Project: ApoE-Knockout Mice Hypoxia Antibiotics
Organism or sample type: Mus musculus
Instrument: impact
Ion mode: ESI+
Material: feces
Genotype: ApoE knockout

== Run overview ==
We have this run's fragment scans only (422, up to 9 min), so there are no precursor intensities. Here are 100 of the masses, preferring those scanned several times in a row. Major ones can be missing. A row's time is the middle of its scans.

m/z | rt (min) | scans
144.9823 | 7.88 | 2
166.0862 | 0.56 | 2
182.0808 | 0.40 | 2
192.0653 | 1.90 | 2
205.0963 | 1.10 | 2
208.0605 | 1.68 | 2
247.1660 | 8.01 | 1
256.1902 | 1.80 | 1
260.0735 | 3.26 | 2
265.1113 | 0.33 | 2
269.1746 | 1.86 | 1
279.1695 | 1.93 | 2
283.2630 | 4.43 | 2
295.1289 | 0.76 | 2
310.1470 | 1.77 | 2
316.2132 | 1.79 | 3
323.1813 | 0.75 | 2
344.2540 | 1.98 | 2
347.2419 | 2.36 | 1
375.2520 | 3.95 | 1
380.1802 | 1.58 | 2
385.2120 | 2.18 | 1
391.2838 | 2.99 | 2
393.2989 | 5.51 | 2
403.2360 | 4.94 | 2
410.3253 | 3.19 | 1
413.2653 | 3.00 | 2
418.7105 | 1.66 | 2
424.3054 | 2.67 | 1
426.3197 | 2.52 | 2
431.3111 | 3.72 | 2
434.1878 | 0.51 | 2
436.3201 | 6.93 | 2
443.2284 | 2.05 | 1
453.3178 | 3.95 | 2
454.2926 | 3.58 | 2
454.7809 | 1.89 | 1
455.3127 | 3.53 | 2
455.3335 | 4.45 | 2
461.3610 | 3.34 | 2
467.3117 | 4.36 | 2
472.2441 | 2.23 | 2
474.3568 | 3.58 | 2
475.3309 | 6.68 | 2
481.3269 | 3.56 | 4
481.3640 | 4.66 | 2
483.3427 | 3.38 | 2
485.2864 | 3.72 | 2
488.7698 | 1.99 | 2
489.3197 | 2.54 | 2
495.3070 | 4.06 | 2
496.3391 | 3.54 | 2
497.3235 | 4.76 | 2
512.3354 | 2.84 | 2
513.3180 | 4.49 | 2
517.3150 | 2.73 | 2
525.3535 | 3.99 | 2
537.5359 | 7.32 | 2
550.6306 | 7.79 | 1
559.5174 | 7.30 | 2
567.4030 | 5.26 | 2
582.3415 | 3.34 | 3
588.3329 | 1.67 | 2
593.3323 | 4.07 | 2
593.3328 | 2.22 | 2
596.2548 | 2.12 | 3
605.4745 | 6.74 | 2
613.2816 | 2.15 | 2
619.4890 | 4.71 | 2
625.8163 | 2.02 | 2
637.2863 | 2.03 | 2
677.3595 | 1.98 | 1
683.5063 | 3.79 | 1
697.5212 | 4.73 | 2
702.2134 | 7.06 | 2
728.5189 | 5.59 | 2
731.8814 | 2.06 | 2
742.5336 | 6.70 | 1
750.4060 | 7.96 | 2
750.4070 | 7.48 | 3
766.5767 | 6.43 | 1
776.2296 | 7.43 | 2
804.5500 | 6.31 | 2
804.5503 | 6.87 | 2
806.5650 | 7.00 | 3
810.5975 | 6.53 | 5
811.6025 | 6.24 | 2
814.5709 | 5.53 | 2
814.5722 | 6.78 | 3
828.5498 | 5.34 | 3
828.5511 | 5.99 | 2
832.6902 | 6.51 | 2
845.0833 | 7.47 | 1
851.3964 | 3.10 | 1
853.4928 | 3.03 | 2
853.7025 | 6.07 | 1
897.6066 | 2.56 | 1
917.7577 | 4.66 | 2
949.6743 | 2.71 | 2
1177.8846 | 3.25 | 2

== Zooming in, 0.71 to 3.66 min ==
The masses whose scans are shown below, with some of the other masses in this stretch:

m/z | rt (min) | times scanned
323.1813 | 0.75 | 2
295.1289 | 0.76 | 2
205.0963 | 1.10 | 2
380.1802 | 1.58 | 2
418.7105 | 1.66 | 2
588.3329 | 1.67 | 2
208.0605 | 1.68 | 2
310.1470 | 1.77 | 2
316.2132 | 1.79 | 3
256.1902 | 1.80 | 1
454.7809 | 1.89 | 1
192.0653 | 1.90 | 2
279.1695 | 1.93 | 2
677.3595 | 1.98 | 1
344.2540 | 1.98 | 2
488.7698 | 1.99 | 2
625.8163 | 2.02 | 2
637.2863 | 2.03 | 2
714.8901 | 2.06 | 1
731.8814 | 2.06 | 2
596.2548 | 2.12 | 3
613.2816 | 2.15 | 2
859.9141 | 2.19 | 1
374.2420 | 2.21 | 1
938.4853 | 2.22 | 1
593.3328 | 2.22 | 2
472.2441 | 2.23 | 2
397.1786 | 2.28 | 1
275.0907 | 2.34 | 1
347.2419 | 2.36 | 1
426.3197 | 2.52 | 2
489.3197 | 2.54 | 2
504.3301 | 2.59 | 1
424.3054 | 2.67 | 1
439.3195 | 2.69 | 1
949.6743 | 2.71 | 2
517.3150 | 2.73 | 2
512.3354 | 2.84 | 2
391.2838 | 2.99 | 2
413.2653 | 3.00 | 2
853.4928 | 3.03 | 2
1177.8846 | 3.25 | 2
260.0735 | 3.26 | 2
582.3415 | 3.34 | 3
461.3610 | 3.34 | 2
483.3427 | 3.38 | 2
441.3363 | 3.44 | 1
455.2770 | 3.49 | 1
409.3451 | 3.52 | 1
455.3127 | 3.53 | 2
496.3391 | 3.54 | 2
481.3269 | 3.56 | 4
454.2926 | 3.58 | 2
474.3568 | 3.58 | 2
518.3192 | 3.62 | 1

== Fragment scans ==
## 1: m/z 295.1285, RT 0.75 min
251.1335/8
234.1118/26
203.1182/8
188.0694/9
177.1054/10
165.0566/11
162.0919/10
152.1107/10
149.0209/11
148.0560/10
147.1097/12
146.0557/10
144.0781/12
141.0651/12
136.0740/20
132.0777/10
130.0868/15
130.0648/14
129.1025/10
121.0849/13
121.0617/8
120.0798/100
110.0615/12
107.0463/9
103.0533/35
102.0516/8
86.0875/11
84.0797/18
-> Likely formula C14H18N2O5 ([M+H]+, ion C14H19N2O5+). Estimated probability 0.80. Class: Carboxylic acids and derivatives.
Fragment ions:
  84.0797 = C5H10N+
  103.0533 = C8H7+ loss of C6H12N2O5
  120.0798 = C8H10N+ loss of C6H9NO5
  129.1025 = C6H13N2O+ loss of C8H6O4
  130.0648 = C9H8N+ loss of C5H11NO5
  141.0651 = C6H9N2O2+ loss of C8H10O3
  165.0566 = C12H7N+•
  188.0694 = C11H10NO2+ loss of C3H9NO3
  234.1118 = C13H16NO3+ loss of CH3NO2
Possible structures for C14H18N2O5 [M+H]+ (probability):
  Glutamylphenylalanine, NC(CCC(=O)NC(Cc1ccccc1)C(=O)O)C(=O)O, p=0.06
  Gaburedin A, O=C(O)CCCNC(=O)NC(Cc1ccccc1)C(=O)O, p=0.05
  other, p=0.89

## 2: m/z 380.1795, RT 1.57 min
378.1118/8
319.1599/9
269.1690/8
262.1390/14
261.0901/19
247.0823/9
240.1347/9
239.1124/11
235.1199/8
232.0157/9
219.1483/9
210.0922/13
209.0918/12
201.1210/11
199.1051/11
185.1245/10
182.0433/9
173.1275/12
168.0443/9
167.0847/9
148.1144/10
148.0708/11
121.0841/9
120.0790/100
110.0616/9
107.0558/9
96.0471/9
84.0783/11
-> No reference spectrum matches. No formula scored well. By mass alone: 173.1275 C8H17N2O2+.

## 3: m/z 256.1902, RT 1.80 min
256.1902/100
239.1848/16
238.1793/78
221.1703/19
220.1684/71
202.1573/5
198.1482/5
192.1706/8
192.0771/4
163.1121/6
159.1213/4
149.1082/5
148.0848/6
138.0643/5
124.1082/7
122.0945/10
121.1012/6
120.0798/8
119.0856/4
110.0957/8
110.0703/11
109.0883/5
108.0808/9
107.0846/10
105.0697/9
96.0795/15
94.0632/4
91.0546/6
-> Likely formula C14H25NO3 ([M+H]+, ion C14H26NO3+). Estimated probability 0.90.
Fragment ions:
  91.0546 = C7H7+
  96.0795 = C6H10N+ loss of C8H16O3
  105.0697 = C8H9+
  107.0846 = C8H11+ loss of C6H15NO3
  108.0808 = C7H10N+ loss of C7H16O3
  110.0957 = C7H12N+ loss of C7H14O3
  119.0856 = C9H11+
  120.0798 = C8H10N+
  121.1012 = C9H13+ loss of C5H13NO3
  198.1482 = C11H20NO2+ loss of C3H6O
  202.1573 = C14H20N+ loss of 3 H2O
  220.1684 = C14H22NO+ loss of 2 H2O
  238.1793 = C14H24NO2+ loss of H2O
  256.1902 = precursor

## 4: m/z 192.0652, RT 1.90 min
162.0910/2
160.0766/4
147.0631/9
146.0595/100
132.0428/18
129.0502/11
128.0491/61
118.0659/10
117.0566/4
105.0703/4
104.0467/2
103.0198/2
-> The ion is C10H10NO3+. Another ion of the same compound would help confirm this. Estimated probability 0.98.
Fragment ions:
  105.0703 = C8H9+ loss of C2HNO3
  128.0491 = C9H6N+ loss of CH2O2 + H2O
  146.0595 = C9H8NO+ loss of CH2O2

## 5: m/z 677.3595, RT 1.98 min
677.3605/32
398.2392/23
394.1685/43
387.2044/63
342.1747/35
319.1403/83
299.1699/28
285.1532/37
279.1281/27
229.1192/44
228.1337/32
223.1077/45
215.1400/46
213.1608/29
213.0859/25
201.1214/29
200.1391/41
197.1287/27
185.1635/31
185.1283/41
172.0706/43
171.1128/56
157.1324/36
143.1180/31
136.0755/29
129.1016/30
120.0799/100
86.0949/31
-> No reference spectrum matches. No formula scored well. By mass alone: 172.0706 C6H10N3O3+, 157.1324 C8H17N2O+, 136.0755 C8H10NO+, 129.1016 C6H13N2O+, 120.0799 C8H10N+. Often a marker: 136.0755 (tyrosine immonium), 120.0799 (phenylalanine immonium); isomers are possible.

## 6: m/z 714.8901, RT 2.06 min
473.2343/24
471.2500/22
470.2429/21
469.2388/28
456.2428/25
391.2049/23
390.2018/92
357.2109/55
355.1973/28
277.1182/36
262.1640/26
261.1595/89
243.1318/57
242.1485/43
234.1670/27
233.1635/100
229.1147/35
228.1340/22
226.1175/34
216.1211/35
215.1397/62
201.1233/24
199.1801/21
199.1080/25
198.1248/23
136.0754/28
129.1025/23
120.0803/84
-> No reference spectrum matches. No formula scored well. By mass alone: 136.0754 C8H10NO+, 120.0803 C8H10N+. Often a marker: 136.0754 (tyrosine immonium), 120.0803 (phenylalanine immonium); isomers are possible.

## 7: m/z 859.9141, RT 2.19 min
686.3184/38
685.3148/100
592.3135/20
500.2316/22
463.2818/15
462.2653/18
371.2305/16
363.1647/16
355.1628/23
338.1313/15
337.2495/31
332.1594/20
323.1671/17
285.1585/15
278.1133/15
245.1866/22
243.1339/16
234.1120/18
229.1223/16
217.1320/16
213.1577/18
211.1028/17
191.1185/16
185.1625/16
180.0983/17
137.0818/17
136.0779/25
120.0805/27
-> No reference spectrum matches. No formula scored well. By mass alone: 137.0818 C6H9N4+, 120.0805 C8H10N+. Often a marker: 120.0805 (phenylalanine immonium); isomers are possible.

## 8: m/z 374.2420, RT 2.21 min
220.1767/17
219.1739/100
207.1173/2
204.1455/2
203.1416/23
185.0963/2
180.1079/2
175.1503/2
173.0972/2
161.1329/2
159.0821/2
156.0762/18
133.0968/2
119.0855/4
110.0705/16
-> Likely formula C21H31N3O3 ([M+H]+, ion C21H32N3O3+). Estimated probability 0.93. Class: Carboxylic acids and derivatives.
Fragment ions:
  110.0705 = C5H8N3+
  156.0762 = C6H10N3O2+
  203.1416 = C14H19O+ loss of C7H13N3O2
  219.1739 = C15H23O+ loss of C6H9N3O2
Possible structures for C21H31N3O3 [M+H]+ (probability):
  CC(C)(C)c1cc(CNC(Cc2cnc[nH]2)C(=O)O)cc(C(C)(C)C)c1O (in silico), p=0.20
  other, p=0.80

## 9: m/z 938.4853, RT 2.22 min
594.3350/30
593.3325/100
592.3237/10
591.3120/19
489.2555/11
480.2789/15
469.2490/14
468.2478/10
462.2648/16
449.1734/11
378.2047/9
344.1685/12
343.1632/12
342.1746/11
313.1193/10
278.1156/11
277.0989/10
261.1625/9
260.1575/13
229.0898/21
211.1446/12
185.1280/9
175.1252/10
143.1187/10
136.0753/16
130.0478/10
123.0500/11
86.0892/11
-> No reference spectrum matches. No formula scored well. By mass alone: 136.0753 C8H10NO+. Often a marker: 136.0753 (tyrosine immonium); isomers are possible.

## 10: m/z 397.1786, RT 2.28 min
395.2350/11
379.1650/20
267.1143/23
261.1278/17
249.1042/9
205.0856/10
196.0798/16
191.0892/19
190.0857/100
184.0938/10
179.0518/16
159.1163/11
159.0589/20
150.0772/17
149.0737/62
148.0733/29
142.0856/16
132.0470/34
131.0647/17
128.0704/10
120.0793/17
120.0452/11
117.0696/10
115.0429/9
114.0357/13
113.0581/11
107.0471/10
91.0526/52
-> Likely formula C19H28N2O5S ([M+H]+, ion C19H29N2O5S+). Estimated probability 0.87.
Fragment ions:
  114.0357 = C5H8NS+
  117.0696 = C9H9+
  120.0793 = C8H10N+
  128.0704 = C6H10NO2+
  132.0470 = C5H10NOS+
  142.0856 = C7H12NO2+
  149.0737 = C5H13N2OS+
  159.0589 = C6H11N2OS+
  159.1163 = C12H15+
  179.0518 = C10H11OS+
  190.0857 = C11H12NO2+
  205.0856 = C12H13O3+ loss of C7H16N2O2S
  249.1042 = C13H17N2OS+ loss of C6H12O4
  267.1143 = C13H19N2O2S+ loss of C6H10O3
Possible structures for C19H28N2O5S [M+H]+ (probability):
  CC(C)(CO)C(O)C(=O)NCCC(=O)NCCSC(=O)Cc1ccccc1 (in silico), p=0.11
  other, p=0.89

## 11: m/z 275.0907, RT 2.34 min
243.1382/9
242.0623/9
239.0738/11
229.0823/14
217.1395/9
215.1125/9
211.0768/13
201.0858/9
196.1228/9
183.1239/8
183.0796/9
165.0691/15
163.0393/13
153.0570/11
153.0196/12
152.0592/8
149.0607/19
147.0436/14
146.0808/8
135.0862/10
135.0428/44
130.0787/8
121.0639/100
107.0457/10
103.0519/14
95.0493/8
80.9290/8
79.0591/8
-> Likely formula C15H14O5 ([M+H]+, ion C15H15O5+). Estimated probability 0.72.
Fragment ions:
  95.0493 = C6H7O+ loss of C9H8O4
  121.0639 = C8H9O+ loss of C7H6O4
  135.0428 = C8H7O2+ loss of C7H8O3
  147.0436 = C9H7O2+ loss of C6H8O3
  165.0691 = C13H9+ loss of C2H6O5
  183.0796 = C13H11O+ loss of C2H4O4

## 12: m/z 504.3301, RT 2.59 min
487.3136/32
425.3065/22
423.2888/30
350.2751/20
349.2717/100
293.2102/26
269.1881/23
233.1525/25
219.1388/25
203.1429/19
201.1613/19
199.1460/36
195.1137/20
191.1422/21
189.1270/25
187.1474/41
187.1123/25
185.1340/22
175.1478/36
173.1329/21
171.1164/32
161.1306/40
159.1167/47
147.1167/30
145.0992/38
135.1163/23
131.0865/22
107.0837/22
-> Ion formula probably C29H46NO6+. Another ion of the same compound would help confirm this.

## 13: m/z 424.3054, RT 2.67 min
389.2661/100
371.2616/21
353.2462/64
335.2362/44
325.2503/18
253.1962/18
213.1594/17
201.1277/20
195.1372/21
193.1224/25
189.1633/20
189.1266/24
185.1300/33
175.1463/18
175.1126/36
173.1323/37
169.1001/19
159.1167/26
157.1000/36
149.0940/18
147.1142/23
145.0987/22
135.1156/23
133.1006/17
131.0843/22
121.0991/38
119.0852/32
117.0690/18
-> The ion is C24H42NO5+. Estimated probability 0.97. Class: Steroids and steroid derivatives.
Fragment ions:
  117.0690 = C9H9+
  119.0852 = C9H11+
  131.0843 = C10H11+
  133.1006 = C10H13+
  135.1156 = C10H15+
  157.1000 = C12H13+
  159.1167 = C12H15+
  169.1001 = C13H13+
  173.1323 = C13H17+
  189.1266 = C13H17O+
  189.1633 = C14H21+
  193.1224 = C12H17O2+
  195.1372 = C12H19O2+
  325.2503 = C23H33O+
  335.2362 = C24H31O+
  353.2462 = C24H33O2+
  389.2661 = C24H37O4+ loss of H2O + NH3
Possible structures for C24H38O5 [M+NH4]+ (probability):
  3-alpha-7-beta-12-keto, CC(CCC(=O)O)C1CCC2C3C(O)CC4CC(O)CCC4(C)C3CC(=O)C12C, p=0.26
  CC(CCC(=O)O)C1CCC2C3OC(=O)CC4CC(O)CCC4(C)C3CCC12C, p=0.08
  CC(CCC(=O)O)C1CCC2C3C(CCC12C)C1(C)CCC(O)CC1(O)C3C=O, p=0.04
  CC(CCC(=O)O)C1CCC2C3CC(O)C4CC(O)CCC4(C)C3CC(=O)C12C, p=0.03
  other, p=0.59

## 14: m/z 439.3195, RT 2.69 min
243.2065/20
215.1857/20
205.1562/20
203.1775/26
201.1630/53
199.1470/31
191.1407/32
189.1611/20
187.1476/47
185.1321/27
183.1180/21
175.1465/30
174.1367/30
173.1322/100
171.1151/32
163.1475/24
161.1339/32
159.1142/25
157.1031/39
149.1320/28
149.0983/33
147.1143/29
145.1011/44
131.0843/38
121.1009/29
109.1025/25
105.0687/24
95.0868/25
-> The ion is C29H43O3+.

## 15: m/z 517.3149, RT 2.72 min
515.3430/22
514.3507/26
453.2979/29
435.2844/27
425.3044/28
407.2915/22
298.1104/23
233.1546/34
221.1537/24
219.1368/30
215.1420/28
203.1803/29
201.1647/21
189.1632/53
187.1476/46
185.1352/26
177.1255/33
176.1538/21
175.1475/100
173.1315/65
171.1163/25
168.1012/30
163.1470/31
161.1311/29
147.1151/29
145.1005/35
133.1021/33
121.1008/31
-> Likely formula C30H44O7 ([M+H]+, ion C30H45O7+). Estimated probability 0.91.
Fragment ions:
  121.1008 = C9H13+
  145.1005 = C11H13+
  161.1311 = C12H17+
  163.1470 = C12H19+
  171.1163 = C13H15+
  173.1315 = C13H17+
  175.1475 = C13H19+
  187.1476 = C14H19+
  189.1632 = C14H21+
  215.1420 = C15H19O+
  219.1368 = C14H19O2+
  407.2915 = C28H39O2+ loss of C2H6O5
  425.3044 = C28H41O3+ loss of C2H4O4
  453.2979 = C29H41O4+ loss of CH2O2 + H2O

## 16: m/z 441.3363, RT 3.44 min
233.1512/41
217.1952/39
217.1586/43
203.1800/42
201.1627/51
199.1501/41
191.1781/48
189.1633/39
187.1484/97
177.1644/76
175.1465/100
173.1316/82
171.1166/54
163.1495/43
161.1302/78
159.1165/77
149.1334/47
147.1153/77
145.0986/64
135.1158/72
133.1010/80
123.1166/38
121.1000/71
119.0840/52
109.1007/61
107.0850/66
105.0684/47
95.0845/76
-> The ion is C29H45O3+. Estimated probability 1.00.
Fragment ions:
  95.0845 = C7H11+
  107.0850 = C8H11+
  109.1007 = C8H13+
  121.1000 = C9H13+
  123.1166 = C9H15+
  133.1010 = C10H13+
  135.1158 = C10H15+
  147.1153 = C11H15+
  159.1165 = C12H15+
  171.1166 = C13H15+
  173.1316 = C13H17+
  175.1465 = C13H19+
  189.1633 = C14H21+
  191.1781 = C14H23+
  201.1627 = C15H21+
  217.1586 = C15H21O+

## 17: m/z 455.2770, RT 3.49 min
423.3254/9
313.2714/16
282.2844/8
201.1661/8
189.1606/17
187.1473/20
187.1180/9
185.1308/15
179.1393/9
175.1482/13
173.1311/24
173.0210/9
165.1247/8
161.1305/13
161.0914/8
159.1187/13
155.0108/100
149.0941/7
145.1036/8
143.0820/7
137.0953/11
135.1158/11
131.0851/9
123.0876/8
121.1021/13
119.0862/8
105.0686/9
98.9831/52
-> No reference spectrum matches. No formula scored well. By mass alone: 161.0914 C6H13N2O3+, 137.0953 C9H13O+, 135.1158 C10H15+, 131.0851 C10H11+.

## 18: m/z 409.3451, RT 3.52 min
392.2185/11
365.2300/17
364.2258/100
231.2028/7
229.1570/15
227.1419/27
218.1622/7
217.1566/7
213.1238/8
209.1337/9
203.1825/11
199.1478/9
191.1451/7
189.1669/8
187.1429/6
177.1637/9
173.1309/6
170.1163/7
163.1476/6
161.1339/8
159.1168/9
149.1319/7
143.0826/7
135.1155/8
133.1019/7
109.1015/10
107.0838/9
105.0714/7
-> Ion formula probably C29H45O+. Another ion of the same compound would help confirm this. Some main peaks are unassigned, so the spectrum may be mixed.

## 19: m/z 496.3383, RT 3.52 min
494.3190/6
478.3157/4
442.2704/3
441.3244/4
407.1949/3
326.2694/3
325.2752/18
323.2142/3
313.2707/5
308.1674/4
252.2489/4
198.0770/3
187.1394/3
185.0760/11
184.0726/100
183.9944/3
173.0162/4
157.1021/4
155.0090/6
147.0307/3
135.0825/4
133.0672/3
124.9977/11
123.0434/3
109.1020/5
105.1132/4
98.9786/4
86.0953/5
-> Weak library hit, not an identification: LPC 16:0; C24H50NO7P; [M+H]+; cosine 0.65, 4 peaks. No formula scored well.

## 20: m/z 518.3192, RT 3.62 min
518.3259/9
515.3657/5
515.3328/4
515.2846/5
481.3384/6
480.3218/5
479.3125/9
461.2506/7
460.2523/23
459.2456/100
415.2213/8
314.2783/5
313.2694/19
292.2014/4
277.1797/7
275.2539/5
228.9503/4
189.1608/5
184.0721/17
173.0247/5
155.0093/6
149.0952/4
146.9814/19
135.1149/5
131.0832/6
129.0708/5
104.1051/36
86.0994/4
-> [M+Na]+ of LPC 16:0, C24H50NO7P. Estimated probability 0.91.
Fragment ions:
  146.9814 = C2H5NaO4P+
  149.0952 = C10H13O+
  292.2014 = C14H31NO3P+
  415.2213 = C19H37NaO6P+ loss of C5H13NO
  459.2456 = C21H41NaO7P+ loss of C3H9N
  479.3125 = C24H48O7P+ loss of H2NNa

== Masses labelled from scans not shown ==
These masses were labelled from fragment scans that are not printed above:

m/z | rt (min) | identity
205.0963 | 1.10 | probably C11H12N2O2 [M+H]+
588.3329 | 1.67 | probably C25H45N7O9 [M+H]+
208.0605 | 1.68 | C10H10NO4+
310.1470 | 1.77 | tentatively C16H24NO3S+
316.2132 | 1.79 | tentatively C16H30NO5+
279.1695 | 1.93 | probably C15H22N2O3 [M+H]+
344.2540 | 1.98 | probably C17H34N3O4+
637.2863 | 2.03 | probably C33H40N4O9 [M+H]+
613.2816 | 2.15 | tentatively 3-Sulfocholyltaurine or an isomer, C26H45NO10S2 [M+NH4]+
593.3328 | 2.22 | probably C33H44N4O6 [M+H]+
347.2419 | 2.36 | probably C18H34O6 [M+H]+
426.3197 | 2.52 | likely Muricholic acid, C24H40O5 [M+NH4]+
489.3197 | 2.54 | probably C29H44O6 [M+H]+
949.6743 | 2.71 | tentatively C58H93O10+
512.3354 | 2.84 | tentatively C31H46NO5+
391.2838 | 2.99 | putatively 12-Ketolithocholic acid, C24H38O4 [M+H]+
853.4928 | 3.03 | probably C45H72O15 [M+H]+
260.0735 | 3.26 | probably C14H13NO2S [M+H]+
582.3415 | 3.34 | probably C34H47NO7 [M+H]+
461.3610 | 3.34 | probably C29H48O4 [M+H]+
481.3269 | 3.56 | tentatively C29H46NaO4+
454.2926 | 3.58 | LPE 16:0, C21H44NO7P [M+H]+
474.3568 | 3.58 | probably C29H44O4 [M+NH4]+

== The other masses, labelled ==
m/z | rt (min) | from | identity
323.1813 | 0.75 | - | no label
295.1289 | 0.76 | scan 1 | probably C14H18N2O5 [M+H]+
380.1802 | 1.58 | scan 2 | no label
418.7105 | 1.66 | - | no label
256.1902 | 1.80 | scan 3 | probably C14H25NO3 [M+H]+
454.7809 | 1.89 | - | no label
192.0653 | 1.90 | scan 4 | probably C10H10NO3+
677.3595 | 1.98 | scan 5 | no label
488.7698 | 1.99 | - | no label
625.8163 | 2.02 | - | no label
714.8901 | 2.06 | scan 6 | no label
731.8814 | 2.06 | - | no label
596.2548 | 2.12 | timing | probably [M+H]+ of the molecule that gives 613.2816 (tentatively 3-Sulfocholyltaurine or an isomer)
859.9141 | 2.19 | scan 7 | no label
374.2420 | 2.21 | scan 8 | probably C21H31N3O3 [M+H]+
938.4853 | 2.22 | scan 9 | no label
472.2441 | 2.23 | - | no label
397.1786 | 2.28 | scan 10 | probably C19H28N2O5S [M+H]+
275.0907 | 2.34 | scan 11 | probably C15H14O5 [M+H]+
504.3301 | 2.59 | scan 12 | tentatively C29H46NO6+
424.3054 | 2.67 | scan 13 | C24H42NO5+
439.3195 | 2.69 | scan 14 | probably C29H43O3+
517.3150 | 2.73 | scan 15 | probably C30H44O7 [M+H]+
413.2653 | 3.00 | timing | probably [M+Na]+ of the molecule that gives 391.2838 (putatively 12-Ketolithocholic acid)
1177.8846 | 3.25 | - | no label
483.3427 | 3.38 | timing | probably [M+Na]+ of the molecule that gives 461.3610 (C29H48O4)
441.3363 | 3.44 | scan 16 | C29H45O3+
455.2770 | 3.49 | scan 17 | no label
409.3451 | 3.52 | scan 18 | tentatively C29H45O+ (the spectrum may be mixed)
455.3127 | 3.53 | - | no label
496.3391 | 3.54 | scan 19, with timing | probably [M+H]+ of the molecule that gives 518.3192 (LPC 16:0)
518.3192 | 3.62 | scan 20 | LPC 16:0, C24H50NO7P [M+Na]+

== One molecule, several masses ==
- At 2.15 min, 2 masses probably come from one molecule, tentatively 3-Sulfocholyltaurine or an isomer (C26H45NO10S2): 613.2816 [M+NH4]+ and 596.2548 [M+H]+.
- At 2.99 min, 2 masses probably come from one molecule, putatively 12-Ketolithocholic acid (C24H38O4): 391.2838 [M+H]+ and 413.2653 [M+Na]+.
- At 3.34 min, 2 masses probably come from one molecule, C29H48O4: 461.3610 [M+H]+ and 483.3427 [M+Na]+.
- At 3.62 min, 2 masses probably come from one molecule, LPC 16:0 (C24H50NO7P): 518.3192 [M+Na]+ and 496.3391 [M+H]+.